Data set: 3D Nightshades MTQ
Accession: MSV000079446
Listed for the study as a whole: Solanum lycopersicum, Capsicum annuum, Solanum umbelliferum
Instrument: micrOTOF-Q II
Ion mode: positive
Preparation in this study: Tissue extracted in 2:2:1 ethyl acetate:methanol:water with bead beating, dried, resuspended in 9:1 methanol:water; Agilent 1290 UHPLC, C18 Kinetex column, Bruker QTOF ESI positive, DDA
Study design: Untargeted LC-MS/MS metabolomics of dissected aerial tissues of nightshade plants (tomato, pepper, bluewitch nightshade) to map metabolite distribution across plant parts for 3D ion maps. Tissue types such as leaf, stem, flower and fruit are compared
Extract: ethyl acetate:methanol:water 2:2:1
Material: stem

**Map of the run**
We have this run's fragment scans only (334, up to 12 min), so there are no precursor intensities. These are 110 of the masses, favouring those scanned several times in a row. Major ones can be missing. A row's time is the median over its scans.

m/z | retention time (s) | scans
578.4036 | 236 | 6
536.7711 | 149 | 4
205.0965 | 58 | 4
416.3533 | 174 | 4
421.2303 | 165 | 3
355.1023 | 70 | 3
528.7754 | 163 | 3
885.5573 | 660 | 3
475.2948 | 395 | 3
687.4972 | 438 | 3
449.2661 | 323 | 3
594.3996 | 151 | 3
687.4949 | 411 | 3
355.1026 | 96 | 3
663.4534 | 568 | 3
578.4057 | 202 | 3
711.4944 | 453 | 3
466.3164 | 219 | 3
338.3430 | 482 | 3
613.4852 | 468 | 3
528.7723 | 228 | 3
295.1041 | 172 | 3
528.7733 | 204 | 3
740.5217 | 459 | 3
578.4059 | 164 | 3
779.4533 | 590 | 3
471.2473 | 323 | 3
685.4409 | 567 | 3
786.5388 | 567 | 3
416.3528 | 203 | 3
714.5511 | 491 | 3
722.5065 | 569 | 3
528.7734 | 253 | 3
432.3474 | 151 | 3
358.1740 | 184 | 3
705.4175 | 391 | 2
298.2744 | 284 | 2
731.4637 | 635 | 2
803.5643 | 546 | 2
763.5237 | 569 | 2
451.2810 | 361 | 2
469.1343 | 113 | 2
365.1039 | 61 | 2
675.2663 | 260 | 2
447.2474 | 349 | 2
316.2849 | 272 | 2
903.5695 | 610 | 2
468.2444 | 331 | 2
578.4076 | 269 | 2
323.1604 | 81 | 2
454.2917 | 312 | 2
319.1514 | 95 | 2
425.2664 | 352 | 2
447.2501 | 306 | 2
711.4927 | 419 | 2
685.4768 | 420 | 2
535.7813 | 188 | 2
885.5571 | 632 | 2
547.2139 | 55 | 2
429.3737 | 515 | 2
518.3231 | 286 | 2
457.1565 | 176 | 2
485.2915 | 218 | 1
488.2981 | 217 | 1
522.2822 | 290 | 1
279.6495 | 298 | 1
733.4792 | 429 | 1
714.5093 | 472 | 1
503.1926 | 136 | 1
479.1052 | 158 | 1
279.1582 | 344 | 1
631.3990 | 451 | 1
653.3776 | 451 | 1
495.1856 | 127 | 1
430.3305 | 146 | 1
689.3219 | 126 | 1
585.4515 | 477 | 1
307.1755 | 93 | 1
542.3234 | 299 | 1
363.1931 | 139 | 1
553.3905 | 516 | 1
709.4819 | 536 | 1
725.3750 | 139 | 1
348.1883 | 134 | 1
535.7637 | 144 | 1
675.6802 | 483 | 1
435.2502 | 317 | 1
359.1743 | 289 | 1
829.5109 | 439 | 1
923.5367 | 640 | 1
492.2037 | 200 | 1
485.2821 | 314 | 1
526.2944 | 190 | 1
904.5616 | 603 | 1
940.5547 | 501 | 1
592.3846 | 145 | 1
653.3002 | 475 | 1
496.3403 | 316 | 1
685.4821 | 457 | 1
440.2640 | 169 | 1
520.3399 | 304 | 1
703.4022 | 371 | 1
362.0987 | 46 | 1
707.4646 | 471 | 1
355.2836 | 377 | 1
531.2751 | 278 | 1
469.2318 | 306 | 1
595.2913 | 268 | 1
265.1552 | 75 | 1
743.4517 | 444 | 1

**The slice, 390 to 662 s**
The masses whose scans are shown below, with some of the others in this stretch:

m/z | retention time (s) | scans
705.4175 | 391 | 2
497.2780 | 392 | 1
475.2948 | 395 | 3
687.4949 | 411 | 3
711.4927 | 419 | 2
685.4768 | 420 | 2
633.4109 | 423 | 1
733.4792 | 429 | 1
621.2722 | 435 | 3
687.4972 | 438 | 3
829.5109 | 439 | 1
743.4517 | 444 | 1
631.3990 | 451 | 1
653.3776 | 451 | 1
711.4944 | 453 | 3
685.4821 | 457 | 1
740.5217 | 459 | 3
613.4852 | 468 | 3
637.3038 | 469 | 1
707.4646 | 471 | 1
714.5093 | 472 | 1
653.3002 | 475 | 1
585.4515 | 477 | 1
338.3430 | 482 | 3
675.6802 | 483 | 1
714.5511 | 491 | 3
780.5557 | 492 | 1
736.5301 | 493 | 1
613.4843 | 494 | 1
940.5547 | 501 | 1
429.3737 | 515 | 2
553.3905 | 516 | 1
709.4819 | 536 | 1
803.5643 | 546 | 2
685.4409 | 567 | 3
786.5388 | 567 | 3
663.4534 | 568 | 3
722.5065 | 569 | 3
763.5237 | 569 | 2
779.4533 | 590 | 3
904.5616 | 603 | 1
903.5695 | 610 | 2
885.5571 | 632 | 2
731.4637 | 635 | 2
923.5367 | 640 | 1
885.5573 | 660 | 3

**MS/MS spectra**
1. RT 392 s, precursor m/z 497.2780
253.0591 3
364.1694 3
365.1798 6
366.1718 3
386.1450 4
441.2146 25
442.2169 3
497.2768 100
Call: [M+Na]+ of C28H43O4P; best candidate, uncertain: bis(2,4-ditert-butylphenyl) hydrogen phosphate, CC(C)(C)c1ccc(OP(=O)(O)Oc2ccc(C(C)(C)C)cc2C(C)(C)C)c(C(C)(C)C)c1. Another ion of the same compound would help confirm this. Confidence 0.53.
Peak formulas, by exact mass:
365.1798 C18H31NaO4P+
441.2146 C24H35NaO4P+ loss of C4H8
497.2768 C28H43NaO4P+ precursor

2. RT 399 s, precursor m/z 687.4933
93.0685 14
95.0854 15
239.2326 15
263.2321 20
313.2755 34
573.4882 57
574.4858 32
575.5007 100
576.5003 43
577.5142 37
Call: Tentatively CCCCCC=CCC=CCCCCCCCC(=O)OC(COC(=O)CCCCCCCCCCCCCCC)COP(=O)(O)OC or a related isomer (C38H71O8P, [M+H]+). Confidence 0.58. Class: Glycerophospholipids.
Peak formulas, by exact mass:
93.0685 C7H9+
95.0854 C7H11+
313.2755 C19H37O3+
573.4882 C37H65O4+
575.5007 C37H67O4+

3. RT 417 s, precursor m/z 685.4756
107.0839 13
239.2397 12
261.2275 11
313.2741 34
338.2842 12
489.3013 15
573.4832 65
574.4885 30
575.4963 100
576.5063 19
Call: Likely CCC=CCC=CCC=CCCCCCCCC(=O)OC(COC(=O)CCCCCCCCCCCCCCC)COP(=O)(O)OC or a close isomer (C38H69O8P, [M+H]+). Confidence 0.76.
Ranked candidates for C38H69O8P [M+H]+:
CCC=CCC=CCC=CCCCCCCCC(=O)OC(COC(=O)CCCCCCCCCCCCCCC)COP(=O)(O)OC: 17%
CCCC=CCC=CCCCCCCCC(=O)OC(COC(=O)CCCCCCCC=CCCCCCCCC)COP(=O)(O)OC: 11%
CCC=CCC=CCC=CCCCCCCCCCC(=O)OC(COC(=O)CCCCCCCCCCCCC)COP(=O)(O)OC: 7%
CCCCC=CCCCCCCCC(=O)OCC(COP(=O)(O)OC)OC(=O)CCCCCCCCCC=CCC=CCCCCC: 5%
CCCCCC=CCC=CCC=CCCCCCCCCC(=O)OC(COC(=O)CCCCCCCCCCC)COP(=O)(O)OC: 4%
other: 56%
Peak formulas, by exact mass:
107.0839 C8H11+
313.2741 C19H37O3+

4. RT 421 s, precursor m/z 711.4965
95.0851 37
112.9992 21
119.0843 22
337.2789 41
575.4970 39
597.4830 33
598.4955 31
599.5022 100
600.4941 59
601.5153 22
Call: Tentatively CCCCCC=CCC=CCCCCCCCC(=O)OCC(COP(=O)(O)OC)OC(=O)CCCCCCCC=CCC=CCCCCC or a related isomer (C40H71O8P, [M+H]+). Confidence 0.58.
Ranked candidates for C40H71O8P [M+H]+:
CCCCCC=CCC=CCCCCCCCC(=O)OCC(COP(=O)(O)OC)OC(=O)CCCCCCCC=CCC=CCCCCC: 16%
CCCCC=CCC=CCCCCCCCC(=O)OCC(COP(=O)(O)OCC)OC(=O)CCCCCCCC=CCC=CCCCCC: 5%
CCCCC=CCC=CCCCCCCCC(=O)OCC(COP(=O)(O)OC)OC(=O)CCCCCCCC=CCC=CCCCCCC: 3%
CCCC=CCC=CCCCCCCCC(=O)OCC(COP(=O)(O)OC)OC(=O)CCCCCCCCCC=CCC=CCCCCC: 3%
other: 73%
Peak formulas, by exact mass:
95.0851 C7H11+
112.9992 CH6O4P+
119.0843 C9H11+
599.5022 C39H67O4+
601.5153 C39H69O4+

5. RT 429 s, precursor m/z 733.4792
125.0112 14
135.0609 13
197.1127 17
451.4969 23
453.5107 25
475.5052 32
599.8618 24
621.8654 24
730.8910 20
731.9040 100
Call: The ion is C40H71NaO8P+. Another ion of the same compound would help confirm this. Some main peaks are unassigned, so the spectrum may be mixed.

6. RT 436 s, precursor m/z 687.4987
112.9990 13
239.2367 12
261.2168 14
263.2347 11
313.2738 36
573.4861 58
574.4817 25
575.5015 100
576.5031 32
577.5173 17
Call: Tentatively CCCCCC=CCC=CCCCCCCCC(=O)OC(COC(=O)CCCCCCCCCCCCCCC)COP(=O)(O)OC or a related isomer (C38H71O8P, [M+H]+). Confidence 0.59. Class: Glycerophospholipids.
Peak formulas, by exact mass:
112.9990 CH6O4P+
239.2367 C16H31O+
261.2168 C18H29O+
263.2347 C18H31O+
313.2738 C19H37O3+
573.4861 C37H65O4+
575.5015 C37H67O4+
577.5173 C37H69O4+

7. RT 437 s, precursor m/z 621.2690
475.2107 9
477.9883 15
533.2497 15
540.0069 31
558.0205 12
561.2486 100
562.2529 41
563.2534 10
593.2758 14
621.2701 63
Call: Tentative composition C36H37N4O6+. Confidence 0.69.
Peak formulas, by exact mass:
475.2107 C30H27N4O2+
533.2497 C33H33N4O3+ loss of C3H4O3
561.2486 C34H33N4O4+ loss of C2H4O2
593.2758 C35H37N4O5+ loss of CO
621.2701 C36H37N4O6+ precursor

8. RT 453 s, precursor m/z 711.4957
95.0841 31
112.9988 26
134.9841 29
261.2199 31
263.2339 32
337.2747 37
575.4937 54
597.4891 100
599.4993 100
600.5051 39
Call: Tentative composition C40H72O8P+. Confidence 0.60.
Ranked candidates for C40H71O8P [M+H]+:
CCCCCC=CCC=CCCCCCCCC(=O)OCC(COP(=O)(O)OC)OC(=O)CCCCCCCC=CCC=CCCCCC: 7%
CCCCC=CCC=CCCCCCCCC(=O)OCC(COP(=O)(O)OC)OC(=O)CCCCCCCC=CCC=CCCCCCC: 6%
CCC=CCC=CCC=CCCCCCCCC(=O)OC(COC(=O)CCCCCCCC=CCCCCCCCC)COP(=O)(O)OC: 5%
CCC=CCC=CCC=CCCCCCCCCCC(=O)OC(COC(=O)CCCCCCCC=CCCCCCC)COP(=O)(O)OC: 5%
CCC=CCC=CCC=CCCCCCC(=O)OC(COC(=O)CCCCCCCCCC=CCCCCCCCC)COP(=O)(O)OC: 5%
other: 72%
Peak formulas, by exact mass:
95.0841 C7H11+
112.9988 CH6O4P+
134.9841 C3H4O4P+
261.2199 C18H29O+
263.2339 C18H31O+
337.2747 C21H37O3+
599.4993 C39H67O4+

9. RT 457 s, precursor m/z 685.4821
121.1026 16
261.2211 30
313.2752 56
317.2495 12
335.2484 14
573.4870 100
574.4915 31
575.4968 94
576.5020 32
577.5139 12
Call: Tentatively CCC=CCC=CCC=CCCCCCCCC(=O)OC(COC(=O)CCCCCCCCCCCCCCC)COP(=O)(O)OC or a related isomer (C38H69O8P, [M+H]+). Confidence 0.57.
Peak formulas, by exact mass:
261.2211 C18H29O+
313.2752 C19H37O3+
317.2495 C21H33O2+
573.4870 C37H65O4+

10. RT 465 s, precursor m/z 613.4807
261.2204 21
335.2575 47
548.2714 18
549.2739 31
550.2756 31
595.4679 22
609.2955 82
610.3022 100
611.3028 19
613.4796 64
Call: Tentative composition C39H65O5+. Some main peaks are unassigned, so the spectrum may be mixed.

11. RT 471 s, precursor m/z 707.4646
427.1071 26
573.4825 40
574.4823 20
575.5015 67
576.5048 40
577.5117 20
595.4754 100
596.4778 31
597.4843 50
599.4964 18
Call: Tentative composition C40H68O8P+. Confidence 0.76.
Peak formulas, by exact mass:
575.5015 C37H67O4+
597.4843 C39H65O4+

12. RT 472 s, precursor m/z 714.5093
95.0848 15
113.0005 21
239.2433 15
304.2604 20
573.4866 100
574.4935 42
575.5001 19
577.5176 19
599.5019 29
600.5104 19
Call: Ion C39H73NO8P+, likely [M+H]+ of C39H72NO8P; structure open. Confidence 0.84. Class: Glycerophospholipids.
Peak formulas, by exact mass:
95.0848 C7H11+
113.0005 CH6O4P+
304.2604 C20H34NO+
573.4866 C37H65O4+
574.4935 C33H69NO4P+
575.5001 C37H67O4+
577.5176 C37H69O4+

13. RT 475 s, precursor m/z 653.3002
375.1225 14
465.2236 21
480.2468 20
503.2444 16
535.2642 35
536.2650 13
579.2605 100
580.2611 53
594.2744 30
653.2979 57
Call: Ion C37H41N4O7+, likely [M+H]+ of C37H40N4O7; structure open. Confidence 0.74.
Ranked candidates for C37H40N4O7 [M+H]+:
C=Cc1c2[nH]c(c1C)C=C1N=C(C(=C(O)C(=O)OC)C3=NC(=CC4=NC(=C2)C(C)=C4CC)C(C)=C3C(=O)OC)C(CCC(=O)OC)C1C: 12%
other: 88%
Peak formulas, by exact mass:
579.2605 C34H35N4O5+ loss of C3H6O2
580.2611 C36H38NO6+ loss of CH3N3O
653.2979 C37H41N4O7+ precursor

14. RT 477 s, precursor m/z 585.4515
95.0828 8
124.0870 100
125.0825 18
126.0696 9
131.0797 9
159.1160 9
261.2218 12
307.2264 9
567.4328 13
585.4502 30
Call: Tentative composition C37H61O5+.
Peak formulas, by exact mass:
159.1160 C12H15+
261.2218 C18H29O+
307.2264 C19H31O3+
567.4328 C37H59O4+ loss of H2O
585.4502 C37H61O5+ precursor

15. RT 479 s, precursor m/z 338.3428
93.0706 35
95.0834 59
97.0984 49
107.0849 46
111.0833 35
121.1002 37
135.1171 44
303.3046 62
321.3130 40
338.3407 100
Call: A weak lead: FA 22:1 amide, C22H43NO, [M+H]+. Confidence 0.58.
Peak formulas, by exact mass:
93.0706 C7H9+
95.0834 C7H11+
107.0849 C8H11+
121.1002 C9H13+
135.1171 C10H15+
303.3046 C22H39+ loss of H2O + NH3
321.3130 C22H41O+ loss of NH3
338.3407 C22H44NO+ precursor

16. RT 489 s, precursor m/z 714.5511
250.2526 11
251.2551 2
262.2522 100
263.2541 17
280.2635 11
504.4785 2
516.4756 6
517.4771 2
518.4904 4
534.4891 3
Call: A weak lead: HexCer 34:2;O3, C40H75NO9, [M+H]+. Confidence 0.52.
Peak formulas, by exact mass:
250.2526 C17H32N+
262.2522 C18H32N+
280.2635 C18H34NO+
516.4756 C34H62NO2+

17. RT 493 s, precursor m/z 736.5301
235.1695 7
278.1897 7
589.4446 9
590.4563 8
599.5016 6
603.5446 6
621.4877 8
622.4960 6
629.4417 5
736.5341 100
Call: Elutes with scan 16, and together they fit one molecule, C40H75NO9, as [M+H]+ there and [M+Na]+ here. A weak lead: HexCer 34:2;O3, C40H75NO9, [M+Na]+. Another ion of the same compound would help confirm this. Confidence 0.80.
Peak formulas, by exact mass:
235.1695 C15H23O2+
589.4446 C34H62NaO6+
736.5341 C40H75NNaO9+ precursor

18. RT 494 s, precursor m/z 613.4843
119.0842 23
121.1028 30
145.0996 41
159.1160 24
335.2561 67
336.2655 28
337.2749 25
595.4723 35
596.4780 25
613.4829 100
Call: Ion C39H65O5+, likely [M+H]+ of C39H64O5; structure open. Confidence 0.76.
Peak formulas, by exact mass:
119.0842 C9H11+
145.0996 C11H13+
159.1160 C12H15+
335.2561 C21H35O3+
337.2749 C21H37O3+
595.4723 C39H63O4+ loss of H2O
613.4829 C39H65O5+ precursor

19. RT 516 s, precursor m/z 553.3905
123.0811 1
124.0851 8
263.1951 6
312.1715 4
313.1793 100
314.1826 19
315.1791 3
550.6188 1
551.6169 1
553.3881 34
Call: Ion C30H58NaO5S+, likely [M+Na]+ of C30H58O5S; structure open. Confidence 0.71.
Ranked candidates for C30H58O5S [M+Na]+:
Didodecyl 3,3'-sulphinylbispropionate, CCCCCCCCCCCCOC(=O)CC[S+]([O-])CCC(=O)OCCCCCCCCCCCC: 37%
other: 63%
Peak formulas, by exact mass:
263.1951 C15H28NaO2+
553.3881 C30H58NaO5S+ precursor

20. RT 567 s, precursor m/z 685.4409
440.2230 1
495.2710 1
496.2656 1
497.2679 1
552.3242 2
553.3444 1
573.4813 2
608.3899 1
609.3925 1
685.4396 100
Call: Tentative composition C42H63NaO4P+. Another ion of the same compound would help confirm this.

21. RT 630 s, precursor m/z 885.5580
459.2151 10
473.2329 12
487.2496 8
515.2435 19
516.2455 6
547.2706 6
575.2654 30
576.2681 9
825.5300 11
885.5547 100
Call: Tentative composition C55H73N4O6+. Confidence 0.53.
Peak formulas, by exact mass:
547.2706 C34H35N4O3+
575.2654 C35H35N4O4+
825.5300 C53H69N4O4+ loss of C2H4O2
885.5547 C55H73N4O6+ precursor

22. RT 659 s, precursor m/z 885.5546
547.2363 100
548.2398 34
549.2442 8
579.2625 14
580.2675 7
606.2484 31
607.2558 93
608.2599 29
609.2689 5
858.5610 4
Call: Ion C55H73N4O6+, likely [M+H]+ of C55H72N4O6; structure open. Confidence 0.89. Class: Tetrapyrroles and derivatives.
Peak formulas, by exact mass:
547.2363 C33H31N4O4+
579.2625 C34H35N4O5+
607.2558 C35H35N4O6+
609.2689 C35H37N4O6+

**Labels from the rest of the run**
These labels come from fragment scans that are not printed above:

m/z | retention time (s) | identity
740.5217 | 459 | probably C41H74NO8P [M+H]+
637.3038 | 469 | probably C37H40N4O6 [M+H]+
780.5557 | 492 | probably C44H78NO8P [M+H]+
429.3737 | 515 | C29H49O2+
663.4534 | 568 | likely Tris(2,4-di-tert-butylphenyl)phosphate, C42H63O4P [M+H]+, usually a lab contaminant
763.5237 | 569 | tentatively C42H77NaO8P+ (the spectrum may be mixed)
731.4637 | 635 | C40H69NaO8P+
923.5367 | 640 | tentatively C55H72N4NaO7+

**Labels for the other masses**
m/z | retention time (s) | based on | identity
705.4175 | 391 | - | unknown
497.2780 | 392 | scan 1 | tentatively bis(2,4-ditert-butylphenyl) hydrogen phosphate, C28H43O4P [M+Na]+, usually a lab contaminant
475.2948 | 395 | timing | probably [M+H]+ of the molecule that gives 497.2780 (C28H43O4P), usually a lab contaminant
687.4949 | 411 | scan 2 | tentatively CCCCCC=CCC=CCCCCCCCC(=O)OC(COC(=O)CCCCCCCCCCCCCCC)COP(=O)(O)OC or an isomer, C38H71O8P [M+H]+
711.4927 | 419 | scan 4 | tentatively CCCCCC=CCC=CCCCCCCCC(=O)OCC(COP(=O)(O)OC)OC(=O)CCCCCCCC=CCC=CCCCCC or an isomer, C40H71O8P [M+H]+
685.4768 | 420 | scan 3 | likely CCC=CCC=CCC=CCCCCCCCC(=O)OC(COC(=O)CCCCCCCCCCCCCCC)COP(=O)(O)OC or an isomer, C38H69O8P [M+H]+
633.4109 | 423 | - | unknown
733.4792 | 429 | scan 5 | probably C40H71NaO8P+ (the spectrum may be mixed)
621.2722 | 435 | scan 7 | tentatively C36H37N4O6+
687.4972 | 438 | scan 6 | tentatively CCCCCC=CCC=CCCCCCCCC(=O)OC(COC(=O)CCCCCCCCCCCCCCC)COP(=O)(O)OC or an isomer, C38H71O8P [M+H]+
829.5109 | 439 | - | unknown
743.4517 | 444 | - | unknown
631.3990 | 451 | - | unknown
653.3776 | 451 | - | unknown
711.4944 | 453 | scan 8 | tentatively C40H72O8P+
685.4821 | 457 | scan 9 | tentatively CCC=CCC=CCC=CCCCCCCCC(=O)OC(COC(=O)CCCCCCCCCCCCCCC)COP(=O)(O)OC or an isomer, C38H69O8P [M+H]+
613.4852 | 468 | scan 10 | tentatively C39H65O5+ (the spectrum may be mixed)
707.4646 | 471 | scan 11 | tentatively C40H68O8P+
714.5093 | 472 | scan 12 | probably C39H72NO8P [M+H]+
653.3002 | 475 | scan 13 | probably C37H40N4O7 [M+H]+
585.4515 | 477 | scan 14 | tentatively C37H61O5+
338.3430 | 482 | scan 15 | tentatively FA 22:1 amide, C22H43NO [M+H]+, usually a lab contaminant
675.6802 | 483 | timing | probably [2M+H]+ of the molecule that gives 338.3430 (tentatively FA 22:1 amide), usually a lab contaminant
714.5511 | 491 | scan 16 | tentatively HexCer 34:2;O3, C40H75NO9 [M+H]+
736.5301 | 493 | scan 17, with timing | probably [M+Na]+ of the molecule that gives 714.5511 (tentatively HexCer 34:2;O3)
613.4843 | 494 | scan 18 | probably C39H64O5 [M+H]+
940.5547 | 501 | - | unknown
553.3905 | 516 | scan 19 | probably C30H58O5S [M+Na]+
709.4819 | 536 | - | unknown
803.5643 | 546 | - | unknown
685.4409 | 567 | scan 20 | tentatively C42H63NaO4P+
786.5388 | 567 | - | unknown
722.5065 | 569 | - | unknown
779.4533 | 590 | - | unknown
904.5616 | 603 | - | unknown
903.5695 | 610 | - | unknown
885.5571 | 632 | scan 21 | tentatively C55H73N4O6+
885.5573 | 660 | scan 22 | probably C55H72N4O6 [M+H]+

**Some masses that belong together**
- At 392 s, 2 masses probably come from one molecule, tentatively bis(2,4-ditert-butylphenyl) hydrogen phosphate (C28H43O4P), usually a lab contaminant: 497.2780 [M+Na]+ and 475.2948 [M+H]+.
- At 482 s, 2 masses probably come from one molecule, tentatively FA 22:1 amide (C22H43NO), usually a lab contaminant: 338.3430 [M+H]+ and 675.6802 [2M+H]+.
- At 491 s, 2 masses probably come from one molecule, tentatively HexCer 34:2;O3 (C40H75NO9): 714.5511 [M+H]+ and 736.5301 [M+Na]+.